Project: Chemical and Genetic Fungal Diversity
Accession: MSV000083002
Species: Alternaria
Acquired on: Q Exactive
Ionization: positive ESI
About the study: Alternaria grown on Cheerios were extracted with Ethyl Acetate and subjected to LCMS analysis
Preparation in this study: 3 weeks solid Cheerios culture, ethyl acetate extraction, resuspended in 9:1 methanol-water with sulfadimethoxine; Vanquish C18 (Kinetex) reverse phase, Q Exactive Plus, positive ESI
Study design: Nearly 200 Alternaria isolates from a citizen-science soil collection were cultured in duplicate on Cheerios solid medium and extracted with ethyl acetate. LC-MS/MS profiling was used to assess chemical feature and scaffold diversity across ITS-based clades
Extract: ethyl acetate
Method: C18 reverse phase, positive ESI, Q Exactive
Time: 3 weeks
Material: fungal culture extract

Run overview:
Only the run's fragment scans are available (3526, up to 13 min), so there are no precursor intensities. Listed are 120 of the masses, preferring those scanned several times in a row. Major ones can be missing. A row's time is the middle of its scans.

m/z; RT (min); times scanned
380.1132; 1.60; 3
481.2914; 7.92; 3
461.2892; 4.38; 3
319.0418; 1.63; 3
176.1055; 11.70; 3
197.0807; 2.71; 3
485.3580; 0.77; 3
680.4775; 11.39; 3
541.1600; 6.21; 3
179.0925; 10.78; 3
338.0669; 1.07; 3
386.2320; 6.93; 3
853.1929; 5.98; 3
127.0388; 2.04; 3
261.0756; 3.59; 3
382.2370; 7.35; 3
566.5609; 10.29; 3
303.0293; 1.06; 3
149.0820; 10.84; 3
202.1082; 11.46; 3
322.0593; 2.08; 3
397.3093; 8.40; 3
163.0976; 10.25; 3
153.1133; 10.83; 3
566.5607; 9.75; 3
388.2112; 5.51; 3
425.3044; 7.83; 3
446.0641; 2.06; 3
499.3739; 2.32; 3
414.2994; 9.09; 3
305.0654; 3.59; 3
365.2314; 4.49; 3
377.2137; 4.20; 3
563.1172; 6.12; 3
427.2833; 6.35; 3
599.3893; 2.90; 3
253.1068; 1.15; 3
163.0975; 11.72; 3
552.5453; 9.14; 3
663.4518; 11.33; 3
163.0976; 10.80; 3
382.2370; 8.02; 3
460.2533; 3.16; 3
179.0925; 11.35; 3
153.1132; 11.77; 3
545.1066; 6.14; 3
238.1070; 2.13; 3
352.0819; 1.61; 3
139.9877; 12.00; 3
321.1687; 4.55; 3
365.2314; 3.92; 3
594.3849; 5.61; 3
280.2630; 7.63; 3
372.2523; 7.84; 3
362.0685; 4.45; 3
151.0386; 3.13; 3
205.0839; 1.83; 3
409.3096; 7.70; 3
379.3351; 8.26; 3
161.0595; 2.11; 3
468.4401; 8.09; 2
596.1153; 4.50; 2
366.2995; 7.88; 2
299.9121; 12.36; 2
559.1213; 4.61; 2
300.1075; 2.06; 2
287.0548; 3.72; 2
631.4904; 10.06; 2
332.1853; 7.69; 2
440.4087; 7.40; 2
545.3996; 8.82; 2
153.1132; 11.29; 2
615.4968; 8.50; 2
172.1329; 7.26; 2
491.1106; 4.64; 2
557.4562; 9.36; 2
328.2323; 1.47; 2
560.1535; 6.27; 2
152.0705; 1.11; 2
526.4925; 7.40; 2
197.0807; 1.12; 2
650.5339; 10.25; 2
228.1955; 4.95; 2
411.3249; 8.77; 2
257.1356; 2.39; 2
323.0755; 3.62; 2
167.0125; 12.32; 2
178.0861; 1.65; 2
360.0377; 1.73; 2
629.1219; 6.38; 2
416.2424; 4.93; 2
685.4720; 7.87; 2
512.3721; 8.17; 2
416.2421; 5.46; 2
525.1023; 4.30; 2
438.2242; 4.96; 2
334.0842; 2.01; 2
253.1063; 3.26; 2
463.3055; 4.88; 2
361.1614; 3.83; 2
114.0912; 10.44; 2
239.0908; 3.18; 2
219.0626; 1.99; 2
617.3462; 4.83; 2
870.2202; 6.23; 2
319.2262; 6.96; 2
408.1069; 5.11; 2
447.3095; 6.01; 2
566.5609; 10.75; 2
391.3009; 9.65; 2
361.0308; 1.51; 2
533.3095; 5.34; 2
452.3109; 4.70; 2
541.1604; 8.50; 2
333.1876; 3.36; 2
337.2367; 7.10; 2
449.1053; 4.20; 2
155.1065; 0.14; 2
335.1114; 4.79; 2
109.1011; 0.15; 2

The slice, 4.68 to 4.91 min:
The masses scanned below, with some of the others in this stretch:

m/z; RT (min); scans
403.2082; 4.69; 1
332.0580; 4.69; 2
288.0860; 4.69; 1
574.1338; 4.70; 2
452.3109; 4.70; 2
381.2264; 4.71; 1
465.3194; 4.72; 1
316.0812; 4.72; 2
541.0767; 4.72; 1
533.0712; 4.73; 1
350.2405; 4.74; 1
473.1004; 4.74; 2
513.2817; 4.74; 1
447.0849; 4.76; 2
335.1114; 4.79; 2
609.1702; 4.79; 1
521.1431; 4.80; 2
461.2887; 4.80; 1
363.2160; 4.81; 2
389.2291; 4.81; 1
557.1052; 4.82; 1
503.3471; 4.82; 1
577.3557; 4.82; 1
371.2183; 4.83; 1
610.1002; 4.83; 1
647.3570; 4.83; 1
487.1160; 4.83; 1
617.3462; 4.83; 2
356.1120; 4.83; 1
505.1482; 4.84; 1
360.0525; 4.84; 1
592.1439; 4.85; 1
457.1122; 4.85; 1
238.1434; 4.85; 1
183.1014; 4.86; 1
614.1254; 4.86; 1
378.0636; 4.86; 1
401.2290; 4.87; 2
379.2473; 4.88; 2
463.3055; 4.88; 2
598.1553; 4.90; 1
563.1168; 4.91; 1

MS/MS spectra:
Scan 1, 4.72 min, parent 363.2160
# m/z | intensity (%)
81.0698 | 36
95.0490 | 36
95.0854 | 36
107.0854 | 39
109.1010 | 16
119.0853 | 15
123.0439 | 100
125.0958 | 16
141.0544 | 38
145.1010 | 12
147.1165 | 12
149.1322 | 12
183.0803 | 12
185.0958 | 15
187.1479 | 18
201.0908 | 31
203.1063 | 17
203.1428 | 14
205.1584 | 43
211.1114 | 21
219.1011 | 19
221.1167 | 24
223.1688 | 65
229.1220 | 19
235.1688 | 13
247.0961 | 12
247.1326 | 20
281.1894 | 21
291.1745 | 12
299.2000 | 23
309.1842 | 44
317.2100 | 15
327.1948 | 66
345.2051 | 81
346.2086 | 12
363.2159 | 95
Ion formula C21H31O5+; adduct and structure open.
Assigned peaks: m/z 363.2159 C21H31O5+ (precursor); m/z 345.2051 C21H29O4+; m/z 327.1948 C21H27O3+; m/z 317.2100 C20H29O3+; m/z 309.1842 C21H25O2+; m/z 299.2000 C20H27O2+; m/z 291.1745 C21H23O+; m/z 281.1894 C20H25O+; m/z 247.1326 C15H19O3+; m/z 247.0961 C14H15O4+; m/z 235.1688 C15H23O2+; m/z 229.1220 C15H17O2+; m/z 223.1688 C14H23O2+; m/z 221.1167 C13H17O3+; m/z 219.1011 C13H15O3+; m/z 205.1584 C14H21O+; m/z 203.1428 C14H19O+; m/z 203.1063 C13H15O2+; m/z 201.0908 C13H13O2+; m/z 187.1479 C14H19+; m/z 185.0958 C13H13O+; m/z 183.0803 C13H11O+; m/z 149.1322 C11H17+; m/z 147.1165 C11H15+; m/z 145.1010 C11H13+; m/z 141.0544 C7H9O3+; m/z 125.0958 C8H13O+; m/z 123.0439 C7H7O2+; m/z 119.0853 C9H11+; m/z 109.1010 C8H13+; m/z 107.0854 C8H11+; m/z 95.0854 C7H11+; m/z 95.0490 C6H7O+; m/z 81.0698 C6H9+

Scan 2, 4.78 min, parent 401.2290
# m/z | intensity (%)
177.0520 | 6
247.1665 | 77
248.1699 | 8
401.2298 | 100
Ion C22H34NaO5+, likely [M+Na]+ of C22H34O5; structure open. Class: Prenol lipids.
Assigned peaks: m/z 401.2298 C22H34NaO5+ (precursor); m/z 247.1665 C14H24NaO2+; m/z 177.0520 C8H10NaO3+
Candidates for C22H34O5 [M+Na]+, with the chance of each: Tricycloalternarene 7b, COC1CCC2=C(CC3C(C(C)CCC(O)C(C)(C)O)=CCC3(C)O2)C1=O: 0.09; Tricycloalternarene 7a, COC1CCC(=O)C2=C1OC1(C)CC=C(C(C)CCC(O)C(C)(C)O)C1C2: 0.07; not listed: 0.84

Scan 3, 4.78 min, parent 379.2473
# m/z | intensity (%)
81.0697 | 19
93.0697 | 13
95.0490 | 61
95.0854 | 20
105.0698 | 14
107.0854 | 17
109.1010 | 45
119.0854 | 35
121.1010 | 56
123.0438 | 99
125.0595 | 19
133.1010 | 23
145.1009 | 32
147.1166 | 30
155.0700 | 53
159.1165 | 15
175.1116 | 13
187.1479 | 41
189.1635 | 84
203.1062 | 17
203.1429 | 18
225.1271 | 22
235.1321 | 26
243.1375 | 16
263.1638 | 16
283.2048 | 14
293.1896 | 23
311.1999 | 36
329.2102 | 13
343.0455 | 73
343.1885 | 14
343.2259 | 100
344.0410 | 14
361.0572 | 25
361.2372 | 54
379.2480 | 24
Appears at about the same time as scan 2, and together they fit one molecule, C22H34O5, as [M+Na]+ there and [M+H]+ here. The ion is then C22H35O5+.
Assigned peaks: m/z 379.2480 C22H35O5+ (precursor); m/z 361.2372 C22H33O4+; m/z 343.2259 C22H31O3+; m/z 329.2102 C21H29O3+; m/z 311.1999 C21H27O2+; m/z 293.1896 C21H25O+; m/z 283.2048 C20H27O+; m/z 263.1638 C16H23O3+; m/z 235.1321 C14H19O3+; m/z 203.1429 C14H19O+; m/z 203.1062 C13H15O2+; m/z 189.1635 C14H21+; m/z 187.1479 C14H19+; m/z 175.1116 C12H15O+; m/z 159.1165 C12H15+; m/z 155.0700 C8H11O3+; m/z 147.1166 C11H15+; m/z 145.1009 C11H13+; m/z 133.1010 C10H13+; m/z 125.0595 C7H9O2+; m/z 123.0438 C7H7O2+; m/z 121.1010 C9H13+; m/z 119.0854 C9H11+; m/z 109.1010 C8H13+; m/z 107.0854 C8H11+; m/z 105.0698 C8H9+; m/z 95.0854 C7H11+; m/z 95.0490 C6H7O+; m/z 93.0697 C7H9+; m/z 81.0697 C6H9+

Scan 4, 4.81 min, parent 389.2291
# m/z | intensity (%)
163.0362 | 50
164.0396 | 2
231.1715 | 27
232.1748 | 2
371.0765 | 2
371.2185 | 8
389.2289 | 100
Ion C21H34NaO5+, likely [M+Na]+ of C21H34O5; structure open.
Assigned peaks: m/z 389.2289 C21H34NaO5+ (precursor); m/z 371.2185 C21H32NaO4+; m/z 231.1715 C14H24NaO+; m/z 163.0362 C7H8NaO3+

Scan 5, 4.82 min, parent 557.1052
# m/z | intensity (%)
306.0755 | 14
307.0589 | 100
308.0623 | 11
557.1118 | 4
Ion formula probably C30H21O11+.
Assigned peaks: m/z 557.1118 C30H21O11+ (precursor); m/z 307.0589 C18H11O5+

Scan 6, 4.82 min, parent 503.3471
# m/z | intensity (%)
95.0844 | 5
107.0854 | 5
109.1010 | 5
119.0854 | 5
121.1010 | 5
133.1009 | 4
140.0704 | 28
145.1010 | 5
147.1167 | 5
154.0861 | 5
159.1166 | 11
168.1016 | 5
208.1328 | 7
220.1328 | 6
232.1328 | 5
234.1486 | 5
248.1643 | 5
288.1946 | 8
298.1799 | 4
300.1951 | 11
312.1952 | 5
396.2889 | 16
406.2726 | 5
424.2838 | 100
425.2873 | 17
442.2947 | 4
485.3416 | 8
Ion formula C29H47N2O5+; adduct and structure open.
Assigned peaks: m/z 442.2947 C27H40NO4+; m/z 424.2838 C27H38NO3+; m/z 406.2726 C27H36NO2+; m/z 396.2889 C26H38NO2+; m/z 312.1952 C20H26NO2+; m/z 300.1951 C19H26NO2+; m/z 298.1799 C19H24NO2+; m/z 288.1946 C18H26NO2+; m/z 248.1643 C15H22NO2+; m/z 234.1486 C14H20NO2+; m/z 232.1328 C14H18NO2+; m/z 220.1328 C13H18NO2+; m/z 208.1328 C12H18NO2+; m/z 168.1016 C9H14NO2+; m/z 159.1166 C12H15+; m/z 154.0861 C8H12NO2+; m/z 147.1167 C11H15+; m/z 145.1010 C11H13+; m/z 140.0704 C7H10NO2+; m/z 133.1009 C10H13+; m/z 121.1010 C9H13+; m/z 119.0854 C9H11+; m/z 109.1010 C8H13+; m/z 107.0854 C8H11+

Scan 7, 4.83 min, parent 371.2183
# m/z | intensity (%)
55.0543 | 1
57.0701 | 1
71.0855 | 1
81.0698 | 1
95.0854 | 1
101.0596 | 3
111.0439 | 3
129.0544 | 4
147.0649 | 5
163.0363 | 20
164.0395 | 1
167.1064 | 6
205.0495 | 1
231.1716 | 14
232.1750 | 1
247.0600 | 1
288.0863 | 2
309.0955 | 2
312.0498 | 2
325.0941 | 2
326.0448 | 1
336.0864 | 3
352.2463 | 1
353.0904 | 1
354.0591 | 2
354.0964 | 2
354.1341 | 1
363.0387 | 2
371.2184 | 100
Ion C21H32NaO4+, likely [M+Na]+ of C21H32O4; structure open.
Assigned peaks: m/z 371.2184 C21H32NaO4+ (precursor); m/z 231.1716 C14H24NaO+; m/z 167.1064 C10H15O2+; m/z 163.0363 C7H8NaO3+; m/z 147.0649 C6H11O4+; m/z 129.0544 C6H9O3+; m/z 111.0439 C6H7O2+; m/z 101.0596 C5H9O2+; m/z 95.0854 C7H11+; m/z 81.0698 C6H9+; m/z 71.0855 C5H11+; m/z 57.0701 C4H9+; m/z 55.0543 C4H7+

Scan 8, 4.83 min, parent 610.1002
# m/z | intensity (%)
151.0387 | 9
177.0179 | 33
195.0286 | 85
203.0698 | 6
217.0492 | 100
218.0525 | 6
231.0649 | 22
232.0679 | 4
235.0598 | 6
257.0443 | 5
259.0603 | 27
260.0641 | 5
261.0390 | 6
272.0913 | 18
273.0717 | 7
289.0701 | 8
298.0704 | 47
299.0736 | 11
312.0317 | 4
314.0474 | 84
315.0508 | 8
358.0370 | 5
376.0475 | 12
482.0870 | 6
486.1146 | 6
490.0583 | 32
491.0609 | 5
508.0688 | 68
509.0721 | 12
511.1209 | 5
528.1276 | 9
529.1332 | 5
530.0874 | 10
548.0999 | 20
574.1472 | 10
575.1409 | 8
Candidate ion formulas, none certain: C29H24NO12S+, score 0.62. Assuming C29H24NO12S+: assigned product ions: 548.0999 C28H22NO9S+, 528.1276 C29H22NO9+, 508.0688 C25H18NO9S+, 490.0583 C25H16NO8S+, 482.0870 C27H16NO8+, 376.0475 C17H14NO7S+, 358.0370 C17H12NO6S+, 314.0474 C16H12NO4S+, 312.0317 C16H10NO4S+, 298.0704 C16H12NO5+, 289.0701 C15H13O6+, 272.0913 C15H14NO4+, 261.0390 C13H9O6+, 259.0603 C14H11O5+, 257.0443 C14H9O5+, 235.0598 C12H11O5+, 231.0649 C13H11O4+, 217.0492 C12H9O4+, 203.0698 C12H11O3+, 195.0286 C9H7O5+, 177.0179 C9H5O4+, 151.0387 C8H7O3+. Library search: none.

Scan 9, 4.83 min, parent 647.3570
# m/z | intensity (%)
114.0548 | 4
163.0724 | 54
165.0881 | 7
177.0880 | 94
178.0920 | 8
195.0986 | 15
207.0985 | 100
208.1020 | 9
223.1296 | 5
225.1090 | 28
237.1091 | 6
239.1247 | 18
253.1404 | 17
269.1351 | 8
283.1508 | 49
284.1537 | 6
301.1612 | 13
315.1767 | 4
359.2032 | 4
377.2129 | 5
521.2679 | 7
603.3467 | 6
Ion formula probably C24H47N12O9+.
Assigned peaks: m/z 521.2679 C19H37N8O9+; m/z 377.2129 C14H29N6O6+; m/z 359.2032 C14H27N6O5+; m/z 301.1612 C11H21N6O4+; m/z 283.1508 C11H19N6O3+; m/z 269.1351 C10H17N6O3+; m/z 253.1404 C10H17N6O2+; m/z 239.1247 C9H15N6O2+; m/z 237.1091 C9H13N6O2+; m/z 225.1090 C8H13N6O2+; m/z 223.1296 C9H15N6O+; m/z 207.0985 C8H11N6O+; m/z 195.0986 C7H11N6O+; m/z 177.0880 C7H9N6+; m/z 165.0881 C6H9N6+; m/z 163.0724 C6H7N6+; m/z 114.0548 C5H8NO2+
Candidates for C24H46N12O9 [M+H]+, with the chance of each: COCN(COC)c1nc(NCOCNc2nc(N(COC)COC)nc(N(COC)COC)n2)nc(N(COC)COC)n1: 0.33; not listed: 0.67

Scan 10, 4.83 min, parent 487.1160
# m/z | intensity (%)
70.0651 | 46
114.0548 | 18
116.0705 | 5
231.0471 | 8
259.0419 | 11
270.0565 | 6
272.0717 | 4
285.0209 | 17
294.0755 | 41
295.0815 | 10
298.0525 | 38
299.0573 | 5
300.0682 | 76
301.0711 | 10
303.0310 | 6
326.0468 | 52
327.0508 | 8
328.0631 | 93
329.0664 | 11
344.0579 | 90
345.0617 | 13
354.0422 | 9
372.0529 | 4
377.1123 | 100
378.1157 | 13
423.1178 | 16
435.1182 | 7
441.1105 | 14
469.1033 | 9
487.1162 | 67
Probably not a sample metabolite as such: iron adduct ion, FeC16H33NO10S+.

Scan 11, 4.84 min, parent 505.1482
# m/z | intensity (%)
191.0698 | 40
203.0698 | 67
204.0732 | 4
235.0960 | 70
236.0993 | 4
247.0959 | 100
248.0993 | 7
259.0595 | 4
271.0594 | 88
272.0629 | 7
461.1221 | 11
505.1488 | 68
Ion formula probably C28H25O9+.
Assigned peaks: m/z 505.1488 C28H25O9+ (precursor); m/z 461.1221 C26H21O8+; m/z 271.0594 C15H11O5+; m/z 259.0595 C14H11O5+; m/z 247.0959 C14H15O4+; m/z 235.0960 C13H15O4+; m/z 203.0698 C12H11O3+; m/z 191.0698 C11H11O3+

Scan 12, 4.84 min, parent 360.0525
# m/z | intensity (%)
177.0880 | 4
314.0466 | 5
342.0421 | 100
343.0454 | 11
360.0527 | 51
Ion C17H14NO6S+, likely [M+H]+ of C17H13NO6S; structure open.
Assigned peaks: m/z 360.0527 C17H14NO6S+ (precursor); m/z 342.0421 C17H12NO5S+

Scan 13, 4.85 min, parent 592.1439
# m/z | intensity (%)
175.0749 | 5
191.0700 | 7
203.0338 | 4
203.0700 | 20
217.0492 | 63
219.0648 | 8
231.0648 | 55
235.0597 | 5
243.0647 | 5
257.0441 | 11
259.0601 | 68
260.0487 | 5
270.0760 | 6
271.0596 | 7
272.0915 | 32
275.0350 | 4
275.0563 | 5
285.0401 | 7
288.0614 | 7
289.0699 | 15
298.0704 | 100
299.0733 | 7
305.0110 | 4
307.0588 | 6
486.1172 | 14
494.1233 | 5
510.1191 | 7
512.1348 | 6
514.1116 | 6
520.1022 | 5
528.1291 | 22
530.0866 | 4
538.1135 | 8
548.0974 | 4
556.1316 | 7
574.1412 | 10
Ion C30H26NO12+, likely [M+H]+ of C30H25NO12; structure open.
Assigned peaks: m/z 538.1135 C30H20NO9+; m/z 528.1291 C29H22NO9+; m/z 520.1022 C30H18NO8+; m/z 514.1116 C28H20NO9+; m/z 512.1348 C29H22NO8+; m/z 510.1191 C29H20NO8+; m/z 494.1233 C29H20NO7+; m/z 486.1172 C27H20NO8+; m/z 307.0588 C18H11O5+; m/z 298.0704 C16H12NO5+; m/z 289.0699 C15H13O6+; m/z 272.0915 C15H14NO4+; m/z 271.0596 C15H11O5+; m/z 270.0760 C15H12NO4+; m/z 259.0601 C14H11O5+; m/z 257.0441 C14H9O5+; m/z 243.0647 C14H11O4+; m/z 235.0597 C12H11O5+; m/z 231.0648 C13H11O4+; m/z 219.0648 C12H11O4+; m/z 217.0492 C12H9O4+; m/z 203.0700 C12H11O3+; m/z 203.0338 C11H7O4+; m/z 191.0700 C11H11O3+; m/z 175.0749 C11H11O2+

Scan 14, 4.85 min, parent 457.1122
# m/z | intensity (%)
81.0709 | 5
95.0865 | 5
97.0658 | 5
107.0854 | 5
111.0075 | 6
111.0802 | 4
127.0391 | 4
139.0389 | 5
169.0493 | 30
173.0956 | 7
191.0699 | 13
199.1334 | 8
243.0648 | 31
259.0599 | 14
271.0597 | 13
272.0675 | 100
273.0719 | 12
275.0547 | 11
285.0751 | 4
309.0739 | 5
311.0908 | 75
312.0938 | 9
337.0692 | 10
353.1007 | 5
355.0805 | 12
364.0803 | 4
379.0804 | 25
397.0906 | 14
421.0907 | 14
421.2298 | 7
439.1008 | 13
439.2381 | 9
Ion formula C23H21O10+; adduct and structure open.
Assigned peaks: m/z 439.1008 C23H19O9+; m/z 421.0907 C23H17O8+; m/z 397.0906 C21H17O8+; m/z 379.0804 C21H15O7+; m/z 355.0805 C19H15O7+; m/z 353.1007 C20H17O6+; m/z 337.0692 C19H13O6+; m/z 311.0908 C18H15O5+; m/z 285.0751 C16H13O5+; m/z 275.0547 C14H11O6+; m/z 272.0675 C15H12O5+•; m/z 271.0597 C15H11O5+; m/z 259.0599 C14H11O5+; m/z 243.0648 C14H11O4+; m/z 191.0699 C11H11O3+; m/z 173.0956 C12H13O+; m/z 169.0493 C8H9O4+; m/z 139.0389 C7H7O3+; m/z 127.0391 C6H7O3+; m/z 111.0802 C7H11O+; m/z 111.0075 C5H3O3+; m/z 107.0854 C8H11+

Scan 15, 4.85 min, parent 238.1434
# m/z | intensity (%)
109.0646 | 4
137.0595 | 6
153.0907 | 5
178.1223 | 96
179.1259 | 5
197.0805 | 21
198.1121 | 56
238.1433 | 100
Ion formula probably C13H20NO3+.
Assigned peaks: m/z 238.1433 C13H20NO3+ (precursor); m/z 198.1121 C10H16NO3+; m/z 178.1223 C11H16NO+; m/z 153.0907 C9H13O2+; m/z 137.0595 C8H9O2+; m/z 109.0646 C7H9O+

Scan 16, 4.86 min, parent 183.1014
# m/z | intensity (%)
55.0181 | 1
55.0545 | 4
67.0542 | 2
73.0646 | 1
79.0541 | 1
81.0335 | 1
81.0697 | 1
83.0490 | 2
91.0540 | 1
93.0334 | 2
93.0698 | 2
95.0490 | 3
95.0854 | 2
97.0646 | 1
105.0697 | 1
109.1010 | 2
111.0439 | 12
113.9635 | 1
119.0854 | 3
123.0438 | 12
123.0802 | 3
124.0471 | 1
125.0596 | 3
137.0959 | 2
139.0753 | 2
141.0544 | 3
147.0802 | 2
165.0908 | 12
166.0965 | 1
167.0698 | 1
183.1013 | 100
Ion C10H15O3+, likely [M+H]+ of C10H14O3; structure open.
Assigned peaks: m/z 183.1013 C10H15O3+ (precursor); m/z 167.0698 C9H11O3+; m/z 165.0908 C10H13O2+; m/z 147.0802 C10H11O+; m/z 141.0544 C7H9O3+; m/z 139.0753 C8H11O2+; m/z 137.0959 C9H13O+; m/z 125.0596 C7H9O2+; m/z 123.0802 C8H11O+; m/z 123.0438 C7H7O2+; m/z 119.0854 C9H11+; m/z 111.0439 C6H7O2+; m/z 109.1010 C8H13+; m/z 105.0697 C8H9+; m/z 97.0646 C6H9O+; m/z 95.0854 C7H11+; m/z 95.0490 C6H7O+; m/z 93.0698 C7H9+; m/z 93.0334 C6H5O+; m/z 91.0540 C7H7+; m/z 83.0490 C5H7O+; m/z 81.0697 C6H9+; m/z 81.0335 C5H5O+; m/z 79.0541 C6H7+; m/z 73.0646 C4H9O+; m/z 67.0542 C5H7+; m/z 55.0545 C4H7+; m/z 55.0181 C3H3O+

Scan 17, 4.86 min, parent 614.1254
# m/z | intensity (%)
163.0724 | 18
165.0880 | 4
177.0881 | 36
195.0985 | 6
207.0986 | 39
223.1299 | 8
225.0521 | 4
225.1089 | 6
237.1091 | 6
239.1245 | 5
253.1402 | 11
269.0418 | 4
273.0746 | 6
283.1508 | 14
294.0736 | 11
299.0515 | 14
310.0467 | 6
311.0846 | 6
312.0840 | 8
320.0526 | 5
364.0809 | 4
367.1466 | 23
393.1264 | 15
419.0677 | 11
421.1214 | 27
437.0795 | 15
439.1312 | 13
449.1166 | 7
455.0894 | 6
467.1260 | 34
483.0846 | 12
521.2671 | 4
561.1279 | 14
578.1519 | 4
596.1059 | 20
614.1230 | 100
Appears at about the same time as scan 13, and together they fit one molecule, C30H25NO12, as [M+H]+ there and [M+Na]+ here. That would make the ion C30H25NNaO12+.

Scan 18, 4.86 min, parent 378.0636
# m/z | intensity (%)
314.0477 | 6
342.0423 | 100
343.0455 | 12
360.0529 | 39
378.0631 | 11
Ion formula probably C17H16NO7S+.
Assigned peaks: m/z 378.0631 C17H16NO7S+ (precursor); m/z 360.0529 C17H14NO6S+; m/z 342.0423 C17H12NO5S+; m/z 314.0477 C16H12NO4S+

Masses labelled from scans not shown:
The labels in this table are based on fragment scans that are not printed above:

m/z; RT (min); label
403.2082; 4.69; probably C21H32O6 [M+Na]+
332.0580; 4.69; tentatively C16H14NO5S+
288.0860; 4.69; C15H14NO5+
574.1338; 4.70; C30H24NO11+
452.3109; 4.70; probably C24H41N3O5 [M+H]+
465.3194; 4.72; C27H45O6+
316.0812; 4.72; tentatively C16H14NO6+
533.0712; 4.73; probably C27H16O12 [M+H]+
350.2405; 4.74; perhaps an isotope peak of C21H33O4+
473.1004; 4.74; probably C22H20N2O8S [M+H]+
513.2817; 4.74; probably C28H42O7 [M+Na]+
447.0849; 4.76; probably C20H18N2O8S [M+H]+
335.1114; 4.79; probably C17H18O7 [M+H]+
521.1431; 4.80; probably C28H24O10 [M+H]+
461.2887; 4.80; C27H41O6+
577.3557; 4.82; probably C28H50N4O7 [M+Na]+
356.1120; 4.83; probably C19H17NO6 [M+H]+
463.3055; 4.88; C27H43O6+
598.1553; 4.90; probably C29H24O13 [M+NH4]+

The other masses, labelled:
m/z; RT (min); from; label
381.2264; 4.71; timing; probably [M+H]+ of the molecule that gives 403.2082 (C21H32O6)
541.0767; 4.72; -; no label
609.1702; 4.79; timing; probably [M+NH4]+ of the molecule that gives 592.1439 (C30H25NO12)
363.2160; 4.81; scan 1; C21H31O5+
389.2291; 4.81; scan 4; probably C21H34O5 [M+Na]+
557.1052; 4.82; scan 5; tentatively C30H21O11+
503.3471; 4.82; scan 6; C29H47N2O5+
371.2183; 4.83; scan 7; probably C21H32O4 [M+Na]+
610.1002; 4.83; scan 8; no label
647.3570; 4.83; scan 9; tentatively C24H47N12O9+
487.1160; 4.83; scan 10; probably an iron adduct ion
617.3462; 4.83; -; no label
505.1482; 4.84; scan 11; tentatively C28H25O9+
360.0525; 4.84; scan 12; probably C17H13NO6S [M+H]+
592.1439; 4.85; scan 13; probably C30H25NO12 [M+H]+
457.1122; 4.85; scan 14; C23H21O10+
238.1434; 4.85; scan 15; tentatively C13H20NO3+
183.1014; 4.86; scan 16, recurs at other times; probably C10H14O3 [M+H]+ (perhaps background, or a peak's tail)
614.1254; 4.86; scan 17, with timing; probably [M+Na]+ of the molecule that gives 592.1439 (C30H25NO12)
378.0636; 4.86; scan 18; tentatively C17H16NO7S+
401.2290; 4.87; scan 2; probably C22H34O5 [M+Na]+
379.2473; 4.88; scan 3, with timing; probably [M+H]+ of the molecule that gives 401.2290 (C22H34O5)
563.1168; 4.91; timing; probably [M+H-H2O]+ of the molecule that gives 598.1553 (C29H24O13)

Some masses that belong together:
- At 4.69 min, 2 masses probably come from one molecule, C21H32O6: 403.2082 [M+Na]+ and 381.2264 [M+H]+.
- At 4.85 min, 3 masses probably come from one molecule, C30H25NO12: 592.1439 [M+H]+, 614.1254 [M+Na]+ and 609.1702 [M+NH4]+.
- At 4.87 min, 2 masses probably come from one molecule, C22H34O5: 401.2290 [M+Na]+ and 379.2473 [M+H]+.
- At 4.90 min, 2 masses probably come from one molecule, C29H24O13: 598.1553 [M+NH4]+ and 563.1168 [M+H-H2O]+.